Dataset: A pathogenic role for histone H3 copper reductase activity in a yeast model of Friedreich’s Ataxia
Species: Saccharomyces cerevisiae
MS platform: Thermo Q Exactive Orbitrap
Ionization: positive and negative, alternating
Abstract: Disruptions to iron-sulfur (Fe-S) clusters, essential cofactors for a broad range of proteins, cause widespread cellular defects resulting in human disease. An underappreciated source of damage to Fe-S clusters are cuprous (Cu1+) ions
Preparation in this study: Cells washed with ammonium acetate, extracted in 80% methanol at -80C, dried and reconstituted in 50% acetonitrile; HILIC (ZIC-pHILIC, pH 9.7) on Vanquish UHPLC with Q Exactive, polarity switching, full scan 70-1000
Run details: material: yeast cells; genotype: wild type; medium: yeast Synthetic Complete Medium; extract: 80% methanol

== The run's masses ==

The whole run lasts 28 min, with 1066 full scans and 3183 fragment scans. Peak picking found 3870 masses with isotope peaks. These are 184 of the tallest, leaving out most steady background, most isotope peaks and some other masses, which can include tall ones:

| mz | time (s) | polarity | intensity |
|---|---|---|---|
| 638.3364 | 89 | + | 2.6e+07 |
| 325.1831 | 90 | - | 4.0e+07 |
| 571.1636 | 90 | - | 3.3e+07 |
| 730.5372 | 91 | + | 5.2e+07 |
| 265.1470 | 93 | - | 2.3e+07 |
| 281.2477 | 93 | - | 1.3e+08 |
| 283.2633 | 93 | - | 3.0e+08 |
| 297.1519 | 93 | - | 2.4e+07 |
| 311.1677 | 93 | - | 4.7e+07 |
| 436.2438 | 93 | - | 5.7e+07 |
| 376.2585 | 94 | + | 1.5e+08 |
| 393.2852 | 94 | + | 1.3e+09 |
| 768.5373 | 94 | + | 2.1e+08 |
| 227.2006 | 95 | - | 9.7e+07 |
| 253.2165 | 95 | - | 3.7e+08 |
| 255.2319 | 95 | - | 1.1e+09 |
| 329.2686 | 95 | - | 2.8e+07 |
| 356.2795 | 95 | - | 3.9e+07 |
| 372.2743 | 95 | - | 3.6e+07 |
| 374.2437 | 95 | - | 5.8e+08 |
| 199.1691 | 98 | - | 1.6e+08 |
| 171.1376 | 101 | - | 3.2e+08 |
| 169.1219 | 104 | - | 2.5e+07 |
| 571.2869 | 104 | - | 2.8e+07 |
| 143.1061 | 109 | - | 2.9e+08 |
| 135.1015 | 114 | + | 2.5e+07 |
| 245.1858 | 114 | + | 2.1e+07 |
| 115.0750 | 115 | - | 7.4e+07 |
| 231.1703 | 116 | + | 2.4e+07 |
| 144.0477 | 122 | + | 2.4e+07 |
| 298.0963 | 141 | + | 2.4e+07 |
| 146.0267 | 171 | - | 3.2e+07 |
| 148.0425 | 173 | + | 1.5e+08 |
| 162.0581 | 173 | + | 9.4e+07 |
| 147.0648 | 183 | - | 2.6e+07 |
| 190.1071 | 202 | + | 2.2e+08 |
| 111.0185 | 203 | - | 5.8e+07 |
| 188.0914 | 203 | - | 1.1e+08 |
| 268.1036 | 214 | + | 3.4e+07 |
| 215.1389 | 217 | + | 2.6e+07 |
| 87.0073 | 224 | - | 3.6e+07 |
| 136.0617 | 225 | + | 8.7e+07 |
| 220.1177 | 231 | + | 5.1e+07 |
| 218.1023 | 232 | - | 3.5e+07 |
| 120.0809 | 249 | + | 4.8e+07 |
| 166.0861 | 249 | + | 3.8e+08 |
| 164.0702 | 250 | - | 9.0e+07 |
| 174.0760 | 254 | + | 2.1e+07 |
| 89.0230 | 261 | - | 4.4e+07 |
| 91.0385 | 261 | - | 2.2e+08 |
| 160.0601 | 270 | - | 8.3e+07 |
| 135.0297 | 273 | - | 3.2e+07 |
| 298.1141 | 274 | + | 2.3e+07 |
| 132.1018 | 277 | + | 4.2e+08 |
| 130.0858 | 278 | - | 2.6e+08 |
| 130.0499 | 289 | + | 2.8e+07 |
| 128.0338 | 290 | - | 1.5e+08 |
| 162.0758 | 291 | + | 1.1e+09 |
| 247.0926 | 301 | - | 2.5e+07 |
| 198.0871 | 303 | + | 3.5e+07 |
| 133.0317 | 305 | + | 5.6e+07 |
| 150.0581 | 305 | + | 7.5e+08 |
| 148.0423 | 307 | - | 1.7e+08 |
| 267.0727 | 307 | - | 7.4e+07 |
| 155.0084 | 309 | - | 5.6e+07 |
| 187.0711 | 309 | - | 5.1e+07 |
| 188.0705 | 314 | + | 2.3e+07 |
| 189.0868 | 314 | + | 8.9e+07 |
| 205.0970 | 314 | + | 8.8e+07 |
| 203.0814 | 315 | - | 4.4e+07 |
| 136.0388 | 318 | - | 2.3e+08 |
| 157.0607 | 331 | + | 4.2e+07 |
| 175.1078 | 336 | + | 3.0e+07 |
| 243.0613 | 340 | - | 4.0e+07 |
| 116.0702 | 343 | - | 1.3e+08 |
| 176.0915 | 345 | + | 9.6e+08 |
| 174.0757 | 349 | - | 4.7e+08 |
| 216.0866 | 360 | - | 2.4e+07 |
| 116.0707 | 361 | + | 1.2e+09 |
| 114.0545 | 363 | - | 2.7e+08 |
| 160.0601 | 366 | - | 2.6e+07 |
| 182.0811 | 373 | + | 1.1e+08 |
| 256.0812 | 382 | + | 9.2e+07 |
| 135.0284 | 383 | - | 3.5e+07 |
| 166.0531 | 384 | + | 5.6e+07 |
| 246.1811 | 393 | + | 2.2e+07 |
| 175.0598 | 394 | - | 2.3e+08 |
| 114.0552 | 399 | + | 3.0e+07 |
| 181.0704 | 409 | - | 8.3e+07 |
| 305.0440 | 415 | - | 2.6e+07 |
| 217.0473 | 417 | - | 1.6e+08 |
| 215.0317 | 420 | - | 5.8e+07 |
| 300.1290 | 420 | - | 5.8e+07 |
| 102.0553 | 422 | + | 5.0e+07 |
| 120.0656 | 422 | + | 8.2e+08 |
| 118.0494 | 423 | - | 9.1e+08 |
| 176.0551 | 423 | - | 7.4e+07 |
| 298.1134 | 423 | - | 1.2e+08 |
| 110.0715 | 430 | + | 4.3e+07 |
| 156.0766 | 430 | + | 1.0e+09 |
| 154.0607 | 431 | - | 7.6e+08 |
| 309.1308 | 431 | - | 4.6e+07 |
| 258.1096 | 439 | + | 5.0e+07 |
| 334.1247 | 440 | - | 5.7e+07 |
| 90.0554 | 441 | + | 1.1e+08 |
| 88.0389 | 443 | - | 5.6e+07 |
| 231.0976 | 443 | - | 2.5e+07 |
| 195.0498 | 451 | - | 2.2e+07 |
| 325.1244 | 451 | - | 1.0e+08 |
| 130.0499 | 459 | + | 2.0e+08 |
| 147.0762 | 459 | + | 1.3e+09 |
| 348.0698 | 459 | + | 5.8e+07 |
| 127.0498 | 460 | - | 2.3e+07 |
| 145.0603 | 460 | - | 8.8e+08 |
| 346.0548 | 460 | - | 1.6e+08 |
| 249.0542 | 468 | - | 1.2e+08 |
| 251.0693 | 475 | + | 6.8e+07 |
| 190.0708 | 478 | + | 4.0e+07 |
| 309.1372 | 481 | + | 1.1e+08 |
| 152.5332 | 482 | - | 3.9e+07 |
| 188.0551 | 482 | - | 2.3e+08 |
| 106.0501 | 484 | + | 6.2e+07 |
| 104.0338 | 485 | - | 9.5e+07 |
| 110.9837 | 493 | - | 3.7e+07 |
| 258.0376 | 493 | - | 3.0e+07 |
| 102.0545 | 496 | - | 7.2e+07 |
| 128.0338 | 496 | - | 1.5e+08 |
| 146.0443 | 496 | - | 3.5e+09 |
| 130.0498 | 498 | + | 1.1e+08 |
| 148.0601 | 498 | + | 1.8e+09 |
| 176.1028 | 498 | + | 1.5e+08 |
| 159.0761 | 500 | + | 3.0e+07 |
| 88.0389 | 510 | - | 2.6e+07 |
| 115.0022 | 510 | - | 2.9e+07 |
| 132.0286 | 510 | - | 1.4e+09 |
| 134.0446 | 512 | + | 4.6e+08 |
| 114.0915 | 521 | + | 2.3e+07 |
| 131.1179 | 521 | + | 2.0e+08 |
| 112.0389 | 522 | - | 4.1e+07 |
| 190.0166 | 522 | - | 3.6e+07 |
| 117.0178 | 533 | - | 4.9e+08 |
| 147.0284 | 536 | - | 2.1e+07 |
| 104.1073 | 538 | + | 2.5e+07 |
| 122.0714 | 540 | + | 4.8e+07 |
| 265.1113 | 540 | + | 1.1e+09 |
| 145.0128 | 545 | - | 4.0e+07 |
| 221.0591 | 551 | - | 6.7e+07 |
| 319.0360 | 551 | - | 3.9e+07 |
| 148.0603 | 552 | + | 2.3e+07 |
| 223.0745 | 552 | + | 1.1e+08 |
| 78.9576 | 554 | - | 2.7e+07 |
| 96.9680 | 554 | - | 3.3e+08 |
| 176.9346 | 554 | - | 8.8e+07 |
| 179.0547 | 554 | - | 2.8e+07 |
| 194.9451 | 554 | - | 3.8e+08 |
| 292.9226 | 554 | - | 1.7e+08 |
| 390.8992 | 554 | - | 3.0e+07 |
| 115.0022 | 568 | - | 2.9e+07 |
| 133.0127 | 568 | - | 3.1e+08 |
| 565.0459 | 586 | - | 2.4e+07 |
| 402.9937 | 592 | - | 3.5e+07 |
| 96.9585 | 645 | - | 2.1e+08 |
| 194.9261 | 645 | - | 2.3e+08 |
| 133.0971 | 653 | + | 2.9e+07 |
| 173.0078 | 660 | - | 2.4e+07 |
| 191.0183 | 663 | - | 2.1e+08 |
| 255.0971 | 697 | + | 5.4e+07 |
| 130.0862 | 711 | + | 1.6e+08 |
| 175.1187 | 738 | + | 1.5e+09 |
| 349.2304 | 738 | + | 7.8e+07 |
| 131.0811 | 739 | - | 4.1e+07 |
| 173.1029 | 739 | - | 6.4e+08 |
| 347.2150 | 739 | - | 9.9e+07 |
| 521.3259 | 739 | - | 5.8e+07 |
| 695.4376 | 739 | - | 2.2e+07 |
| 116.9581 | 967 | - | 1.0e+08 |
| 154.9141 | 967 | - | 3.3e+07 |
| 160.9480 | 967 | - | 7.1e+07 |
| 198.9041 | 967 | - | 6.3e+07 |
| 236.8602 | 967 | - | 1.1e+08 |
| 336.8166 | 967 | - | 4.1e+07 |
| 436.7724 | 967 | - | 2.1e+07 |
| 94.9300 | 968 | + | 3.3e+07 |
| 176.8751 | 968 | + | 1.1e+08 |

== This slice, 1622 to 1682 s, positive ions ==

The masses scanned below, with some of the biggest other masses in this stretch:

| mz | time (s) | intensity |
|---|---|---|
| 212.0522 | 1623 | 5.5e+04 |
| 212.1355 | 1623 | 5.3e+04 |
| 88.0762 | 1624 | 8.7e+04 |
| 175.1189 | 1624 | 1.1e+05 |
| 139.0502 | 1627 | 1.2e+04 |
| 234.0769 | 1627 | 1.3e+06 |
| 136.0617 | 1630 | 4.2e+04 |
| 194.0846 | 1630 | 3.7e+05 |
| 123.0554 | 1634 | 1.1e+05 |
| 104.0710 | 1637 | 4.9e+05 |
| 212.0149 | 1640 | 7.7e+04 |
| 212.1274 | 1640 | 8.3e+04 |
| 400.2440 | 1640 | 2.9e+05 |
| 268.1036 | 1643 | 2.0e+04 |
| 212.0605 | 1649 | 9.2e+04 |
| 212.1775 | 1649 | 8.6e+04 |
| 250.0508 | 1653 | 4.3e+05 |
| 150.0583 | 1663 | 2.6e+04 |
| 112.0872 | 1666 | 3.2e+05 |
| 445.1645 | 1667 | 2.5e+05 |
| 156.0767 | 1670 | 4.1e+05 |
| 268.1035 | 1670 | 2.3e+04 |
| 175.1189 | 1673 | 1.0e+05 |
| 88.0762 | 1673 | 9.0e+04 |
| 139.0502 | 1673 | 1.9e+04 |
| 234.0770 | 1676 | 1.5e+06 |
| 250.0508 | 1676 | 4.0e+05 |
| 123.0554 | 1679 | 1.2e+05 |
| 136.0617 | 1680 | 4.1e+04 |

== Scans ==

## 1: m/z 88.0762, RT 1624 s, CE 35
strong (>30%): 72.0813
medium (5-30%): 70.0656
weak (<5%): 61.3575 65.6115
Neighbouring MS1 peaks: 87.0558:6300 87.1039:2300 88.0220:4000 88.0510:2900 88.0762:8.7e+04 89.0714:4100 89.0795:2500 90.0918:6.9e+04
Composition C4H10NO+; not identified further.

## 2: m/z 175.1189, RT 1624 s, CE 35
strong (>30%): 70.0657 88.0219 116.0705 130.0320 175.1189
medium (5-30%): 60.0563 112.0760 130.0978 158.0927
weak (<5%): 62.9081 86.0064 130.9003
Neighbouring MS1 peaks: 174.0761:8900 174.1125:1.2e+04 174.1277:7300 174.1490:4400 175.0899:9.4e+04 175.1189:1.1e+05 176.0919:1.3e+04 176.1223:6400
[M+H]+ of C6H14N4O2; best candidate, uncertain: Arginine, NC(N)=NCCCC(N)C(=O)O. The spectrum may be mixed.

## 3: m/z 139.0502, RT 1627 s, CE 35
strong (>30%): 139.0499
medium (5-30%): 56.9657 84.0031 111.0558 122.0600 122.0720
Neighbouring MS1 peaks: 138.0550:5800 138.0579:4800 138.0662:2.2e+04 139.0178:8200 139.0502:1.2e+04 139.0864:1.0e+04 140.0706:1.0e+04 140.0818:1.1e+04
Best ion formula, uncertain: C6H7N2O2+. The spectrum may be mixed.

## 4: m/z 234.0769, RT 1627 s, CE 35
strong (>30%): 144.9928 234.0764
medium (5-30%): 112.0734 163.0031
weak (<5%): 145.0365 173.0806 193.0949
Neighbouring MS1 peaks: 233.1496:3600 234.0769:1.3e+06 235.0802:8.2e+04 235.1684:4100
Ion C7H17NNaO4S+, likely [M+Na]+ of C7H17NO4S; structure open. (p = 0.88).
Ranked candidates for C7H17NO4S [M+Na]+: 33% C[N+](C)(CCO)CCCS(=O)(=O)[O-] | 67% none of these
Assigned peaks: m/z 234.0764 precursor | m/z 163.0031 C3H8NaO4S+ loss of C4H9N | m/z 144.9928 C3H6NaO3S+ loss of C4H11NO | m/z 112.0734 C4H11NNaO+

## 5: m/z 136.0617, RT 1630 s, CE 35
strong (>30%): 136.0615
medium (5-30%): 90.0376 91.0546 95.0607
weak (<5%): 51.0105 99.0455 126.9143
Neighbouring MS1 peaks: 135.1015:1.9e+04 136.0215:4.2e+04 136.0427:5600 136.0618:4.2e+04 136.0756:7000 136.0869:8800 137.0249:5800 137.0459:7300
Best ion formula, uncertain: C5H6N5+. The spectrum may be mixed.

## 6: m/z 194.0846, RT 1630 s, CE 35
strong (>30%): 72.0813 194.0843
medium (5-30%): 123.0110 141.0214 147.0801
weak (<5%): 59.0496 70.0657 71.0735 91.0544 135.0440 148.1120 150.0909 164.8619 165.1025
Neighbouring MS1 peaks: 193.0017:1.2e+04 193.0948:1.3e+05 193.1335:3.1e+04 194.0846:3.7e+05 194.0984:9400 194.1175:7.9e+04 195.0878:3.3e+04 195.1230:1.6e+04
[M+H-H2O]+ of C7H17NO4S; a weak lead is 3-[2-hydroxypropyl(methyl)amino]propane-1-sulfonic acid, CC(O)CN(C)CCCS(=O)(=O)O or something close to it. (p = 0.50).
Ranked candidates for C7H17NO4S [M+H-H2O]+: 27% 3-[2-hydroxypropyl(methyl)amino]propane-1-sulfonic acid, CC(O)CN(C)CCCS(=O)(=O)O | 3% C[N+](C)(CCO)CCCS(=O)(=O)[O-] | 70% none of these
Assigned peaks: m/z 194.0843 precursor | m/z 123.0110 C3H7O3S+ loss of C4H9N | m/z 72.0813 C4H10N+

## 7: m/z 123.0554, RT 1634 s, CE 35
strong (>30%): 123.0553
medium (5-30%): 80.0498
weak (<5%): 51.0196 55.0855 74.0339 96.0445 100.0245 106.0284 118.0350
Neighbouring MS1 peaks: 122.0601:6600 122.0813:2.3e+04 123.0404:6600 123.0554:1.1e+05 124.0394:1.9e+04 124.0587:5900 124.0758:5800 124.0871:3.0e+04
[M+H]+ of C6H6N2O; a weak lead is Nicotinamide, NC(=O)c1cccnc1 or something close to it. (p = 0.61). Class: Pyridines and derivatives.
Ranked candidates for C6H6N2O [M+H]+: 44% Nicotinamide, NC(=O)c1cccnc1 | 4% Isonicotinamide, NC(=O)c1ccncc1 | 52% none of these
Assigned peaks: m/z 123.0553 precursor | m/z 106.0284 C6H4NO+ loss of NH3 | m/z 96.0445 C5H6NO+ loss of HCN | m/z 80.0498 C5H6N+ loss of HNCO

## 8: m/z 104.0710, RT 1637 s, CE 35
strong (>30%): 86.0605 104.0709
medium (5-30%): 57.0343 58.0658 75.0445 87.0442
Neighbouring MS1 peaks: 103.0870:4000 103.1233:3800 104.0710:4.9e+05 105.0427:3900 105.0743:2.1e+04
[M+H]+ of C4H9NO2; a weak lead is 3-aminoisobutanoic acid, CC(CN)C(=O)O or something close to it. (p = 0.70).
Ranked candidates for C4H9NO2 [M+H]+: 40% 3-aminoisobutanoic acid, CC(CN)C(=O)O | 60% none of these
Assigned peaks: m/z 104.0709 precursor | m/z 87.0442 C4H7O2+ loss of NH3 | m/z 86.0605 C4H8NO+ loss of H2O | m/z 75.0445 C3H7O2+ loss of CH3N | m/z 58.0658 C3H8N+ loss of CH2O2 | m/z 57.0343 C3H5O+ loss of CH5NO

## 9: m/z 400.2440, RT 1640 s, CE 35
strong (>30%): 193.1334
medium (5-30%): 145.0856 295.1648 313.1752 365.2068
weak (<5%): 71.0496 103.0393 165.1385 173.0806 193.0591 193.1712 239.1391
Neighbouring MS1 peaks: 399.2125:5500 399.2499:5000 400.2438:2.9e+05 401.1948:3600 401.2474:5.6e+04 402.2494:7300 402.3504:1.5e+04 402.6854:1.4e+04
Formula candidates: C19H34N3O6+ 0.66. Top candidate: [M+H]+ of C19H33N3O6. Assuming C19H34N3O6+: peaks explained: 365.2068 C19H29N2O5+, 313.1752 C15H25N2O5+, 295.1648 C15H23N2O4+, 193.1334 C11H17N2O+, 145.0856 C7H13O3+.

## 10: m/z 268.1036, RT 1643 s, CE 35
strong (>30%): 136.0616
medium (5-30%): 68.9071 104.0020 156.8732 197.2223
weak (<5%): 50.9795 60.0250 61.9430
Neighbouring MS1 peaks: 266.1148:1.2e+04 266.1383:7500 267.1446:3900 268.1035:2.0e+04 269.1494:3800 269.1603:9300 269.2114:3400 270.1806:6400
Ion C10H14N5O4+, likely [M+H]+ of C10H13N5O4; structure open. (p = 0.70).
Ranked candidates for C10H13N5O4 [M+H]+: 23% Adenosine, Nc1ncnc2c1ncn2C1OC(CO)C(O)C1O | 4% 2-(hydroxymethyl)-5-(2-imino-1H-purin-9-yl)oxolane-3,4-diol, N=c1nc2c(c[nH]1)ncn2C1OC(CO)C(O)C1O | 73% none of these
Assigned peaks: m/z 136.0616 C5H6N5+

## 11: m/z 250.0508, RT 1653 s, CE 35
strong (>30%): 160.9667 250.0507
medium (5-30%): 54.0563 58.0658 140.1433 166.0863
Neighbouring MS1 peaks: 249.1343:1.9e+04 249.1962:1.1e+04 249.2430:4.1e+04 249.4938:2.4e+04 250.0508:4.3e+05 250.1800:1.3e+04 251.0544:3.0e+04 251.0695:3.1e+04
By mass alone: 58.0658 C3H8N+.

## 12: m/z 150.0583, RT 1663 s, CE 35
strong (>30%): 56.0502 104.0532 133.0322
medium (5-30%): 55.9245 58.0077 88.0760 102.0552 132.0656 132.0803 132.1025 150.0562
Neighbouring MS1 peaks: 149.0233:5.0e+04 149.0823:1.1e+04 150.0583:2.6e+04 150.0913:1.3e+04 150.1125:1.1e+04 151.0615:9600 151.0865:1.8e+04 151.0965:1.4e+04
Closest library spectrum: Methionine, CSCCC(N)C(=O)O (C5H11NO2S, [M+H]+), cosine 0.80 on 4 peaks; too weak to name it. Mass differences fit NH3 to 133.0322, CH2O2 to 104.0532. By mass alone: 102.0552 C4H8NO2+, 88.0760 C4H10NO+, 56.0502 C3H6N+. The spectrum may be mixed.

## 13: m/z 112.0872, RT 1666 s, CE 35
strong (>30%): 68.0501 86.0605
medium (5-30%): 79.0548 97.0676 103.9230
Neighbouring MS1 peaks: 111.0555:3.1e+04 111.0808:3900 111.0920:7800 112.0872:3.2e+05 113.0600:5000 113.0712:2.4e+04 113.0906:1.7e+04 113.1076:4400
Ion C5H10N3+, likely [M+H]+ of C5H9N3; structure open. Much of the strong signal is not assigned to this ion.

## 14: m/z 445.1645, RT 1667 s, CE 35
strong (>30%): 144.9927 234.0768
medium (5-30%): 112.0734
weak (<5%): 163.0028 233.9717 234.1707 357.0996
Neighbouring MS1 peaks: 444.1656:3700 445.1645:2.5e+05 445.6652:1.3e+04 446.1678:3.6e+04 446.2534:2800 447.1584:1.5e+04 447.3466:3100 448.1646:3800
Best ion formula, uncertain: C14H34N2NaO8S2+. (p = 0.69).
Assigned peaks: m/z 112.0734 C4H11NNaO+

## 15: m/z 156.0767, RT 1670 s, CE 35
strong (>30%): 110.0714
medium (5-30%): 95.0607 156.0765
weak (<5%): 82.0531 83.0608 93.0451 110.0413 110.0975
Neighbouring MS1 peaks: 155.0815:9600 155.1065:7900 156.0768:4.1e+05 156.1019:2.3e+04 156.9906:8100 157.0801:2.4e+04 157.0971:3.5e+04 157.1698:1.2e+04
C6H9N3O2, seen as [M+H]+. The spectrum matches histidine, NC(Cc1cnc[nH]1)C(=O)O (MSI level 2).
Assigned peaks: m/z 156.0765 precursor | m/z 110.0714 C5H8N3+ histidine immonium | m/z 95.0607 C5H7N2+ loss of CH3NO2 | m/z 93.0451 C5H5N2+ loss of CH5NO2 | m/z 83.0608 C4H7N2+ loss of C2H3NO2

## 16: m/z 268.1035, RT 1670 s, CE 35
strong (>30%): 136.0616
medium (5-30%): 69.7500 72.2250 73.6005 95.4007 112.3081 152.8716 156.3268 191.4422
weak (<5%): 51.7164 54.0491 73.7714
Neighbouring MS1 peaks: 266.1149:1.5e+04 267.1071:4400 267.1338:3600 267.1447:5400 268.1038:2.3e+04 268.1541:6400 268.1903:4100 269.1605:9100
Ion C10H14N5O4+, likely [M+H]+ of C10H13N5O4; structure open. (p = 0.72).
Ranked candidates for C10H13N5O4 [M+H]+: 27% Adenosine, Nc1ncnc2c1ncn2C1OC(CO)C(O)C1O | 4% 2-(hydroxymethyl)-5-(2-imino-1H-purin-9-yl)oxolane-3,4-diol, N=c1nc2c(c[nH]1)ncn2C1OC(CO)C(O)C1O | 69% none of these
Assigned peaks: m/z 136.0616 C5H6N5+

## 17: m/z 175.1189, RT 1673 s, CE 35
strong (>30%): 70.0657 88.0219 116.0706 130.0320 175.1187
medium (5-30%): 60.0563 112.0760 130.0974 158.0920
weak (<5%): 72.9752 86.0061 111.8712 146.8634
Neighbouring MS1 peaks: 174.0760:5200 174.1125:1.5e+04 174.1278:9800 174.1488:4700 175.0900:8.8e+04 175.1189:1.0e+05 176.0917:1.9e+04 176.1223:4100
[M+H]+ of C6H14N4O2; best candidate, uncertain: Arginine, NC(N)=NCCCC(N)C(=O)O. Much of the strong signal is not assigned to this ion.

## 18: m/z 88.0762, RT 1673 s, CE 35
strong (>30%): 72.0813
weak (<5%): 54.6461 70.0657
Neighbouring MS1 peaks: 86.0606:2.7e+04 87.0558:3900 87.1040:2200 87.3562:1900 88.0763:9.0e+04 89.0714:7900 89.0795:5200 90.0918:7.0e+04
Composition C4H10NO+; not identified further.

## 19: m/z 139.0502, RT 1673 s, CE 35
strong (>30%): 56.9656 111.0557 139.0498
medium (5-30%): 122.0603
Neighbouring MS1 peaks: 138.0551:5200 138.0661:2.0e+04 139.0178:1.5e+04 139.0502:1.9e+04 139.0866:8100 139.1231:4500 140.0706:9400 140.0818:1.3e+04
Best ion formula, uncertain: C6H7N2O2+. The spectrum may be mixed.

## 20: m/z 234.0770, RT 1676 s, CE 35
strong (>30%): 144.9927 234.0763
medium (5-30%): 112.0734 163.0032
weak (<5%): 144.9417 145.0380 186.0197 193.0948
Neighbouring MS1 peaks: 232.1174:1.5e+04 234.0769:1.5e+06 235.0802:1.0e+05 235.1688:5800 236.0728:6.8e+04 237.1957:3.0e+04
Ion C7H17NNaO4S+, likely [M+Na]+ of C7H17NO4S; structure open. (p = 0.88).
Ranked candidates for C7H17NO4S [M+Na]+: 33% C[N+](C)(CCO)CCCS(=O)(=O)[O-] | 67% none of these
Assigned peaks: m/z 234.0763 precursor | m/z 163.0032 C3H8NaO4S+ loss of C4H9N | m/z 144.9927 C3H6NaO3S+ loss of C4H11NO | m/z 112.0734 C4H11NNaO+

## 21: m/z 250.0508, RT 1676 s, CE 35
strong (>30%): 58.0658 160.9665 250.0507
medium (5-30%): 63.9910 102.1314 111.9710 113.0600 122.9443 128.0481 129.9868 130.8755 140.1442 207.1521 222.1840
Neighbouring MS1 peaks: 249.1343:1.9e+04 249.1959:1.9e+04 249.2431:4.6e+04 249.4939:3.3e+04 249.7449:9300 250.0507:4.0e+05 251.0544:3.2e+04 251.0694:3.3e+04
By mass alone: 58.0658 C3H8N+.

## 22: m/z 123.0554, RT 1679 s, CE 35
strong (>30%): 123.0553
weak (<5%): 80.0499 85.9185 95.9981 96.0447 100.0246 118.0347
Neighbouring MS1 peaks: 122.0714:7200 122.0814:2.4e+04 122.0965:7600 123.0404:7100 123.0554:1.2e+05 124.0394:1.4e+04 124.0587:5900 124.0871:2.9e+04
Best ion formula, uncertain: C6H7N2O+. The call may need more than this one scan.

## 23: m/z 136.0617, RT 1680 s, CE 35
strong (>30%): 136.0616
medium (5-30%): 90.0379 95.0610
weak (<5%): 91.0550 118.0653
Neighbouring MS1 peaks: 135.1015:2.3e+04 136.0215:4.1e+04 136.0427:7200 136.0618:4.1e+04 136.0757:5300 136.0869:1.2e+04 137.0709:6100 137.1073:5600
Best ion formula, uncertain: C5H6N5+. The spectrum may be mixed.

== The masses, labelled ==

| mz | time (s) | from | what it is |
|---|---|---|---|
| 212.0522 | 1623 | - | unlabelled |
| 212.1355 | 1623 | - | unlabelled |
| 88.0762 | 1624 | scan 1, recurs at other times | probably C4H10NO+ (perhaps background, or a peak's tail) |
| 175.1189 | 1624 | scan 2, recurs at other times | tentatively Arginine, C6H14N4O2 [M+H]+ (the spectrum may be mixed) (perhaps background, or a peak's tail) |
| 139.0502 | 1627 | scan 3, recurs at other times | tentatively C6H7N2O2+ (the spectrum may be mixed) (perhaps background, or a peak's tail) |
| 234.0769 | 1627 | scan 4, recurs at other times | probably C7H17NO4S [M+Na]+ (perhaps background, or a peak's tail) |
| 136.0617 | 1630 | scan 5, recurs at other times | tentatively C5H6N5+ (the spectrum may be mixed) (perhaps background, or a peak's tail) |
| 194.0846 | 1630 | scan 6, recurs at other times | tentatively 3-[2-hydroxypropyl(methyl)amino]propane-1-sulfonic acid or an isomer, C7H17NO4S [M+H-H2O]+, usually a lab contaminant (perhaps background, or a peak's tail) |
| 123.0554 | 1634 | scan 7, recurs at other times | tentatively Nicotinamide or an isomer, C6H6N2O [M+H]+ (perhaps background, or a peak's tail) |
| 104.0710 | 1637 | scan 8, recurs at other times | tentatively 3-aminoisobutanoic acid or an isomer, C4H9NO2 [M+H]+ (perhaps background, or a peak's tail) |
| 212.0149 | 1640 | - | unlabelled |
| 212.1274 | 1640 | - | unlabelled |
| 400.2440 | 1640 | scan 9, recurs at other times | unlabelled (perhaps background, or a peak's tail) |
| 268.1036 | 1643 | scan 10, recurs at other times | probably C10H13N5O4 [M+H]+ (perhaps background, or a peak's tail) |
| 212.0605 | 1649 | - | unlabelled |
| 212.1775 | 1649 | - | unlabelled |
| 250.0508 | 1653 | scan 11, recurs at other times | unlabelled (perhaps background, or a peak's tail) |
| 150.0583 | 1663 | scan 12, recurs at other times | unlabelled (perhaps background, or a peak's tail) |
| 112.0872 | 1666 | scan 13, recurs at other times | probably C5H9N3 [M+H]+ (the spectrum may be mixed) (perhaps background, or a peak's tail) |
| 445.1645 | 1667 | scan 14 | tentatively C14H34N2NaO8S2+ |
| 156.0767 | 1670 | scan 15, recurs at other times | putatively histidine, C6H9N3O2 [M+H]+ (perhaps background, or a peak's tail) |
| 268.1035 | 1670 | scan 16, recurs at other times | probably C10H13N5O4 [M+H]+ (perhaps background, or a peak's tail) |
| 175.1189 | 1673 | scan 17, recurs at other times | tentatively Arginine, C6H14N4O2 [M+H]+ (the spectrum may be mixed) (perhaps background, or a peak's tail) |
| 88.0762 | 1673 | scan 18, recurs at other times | probably C4H10NO+ (perhaps background, or a peak's tail) |
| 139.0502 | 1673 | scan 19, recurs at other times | tentatively C6H7N2O2+ (the spectrum may be mixed) (perhaps background, or a peak's tail) |
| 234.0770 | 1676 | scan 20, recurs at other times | probably C7H17NO4S [M+Na]+ (perhaps background, or a peak's tail) |
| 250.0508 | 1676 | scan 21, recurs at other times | unlabelled (perhaps background, or a peak's tail) |
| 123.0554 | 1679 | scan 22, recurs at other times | tentatively C6H7N2O+ (perhaps background, or a peak's tail) |
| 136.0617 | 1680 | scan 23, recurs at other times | tentatively C5H6N5+ (the spectrum may be mixed) (perhaps background, or a peak's tail) |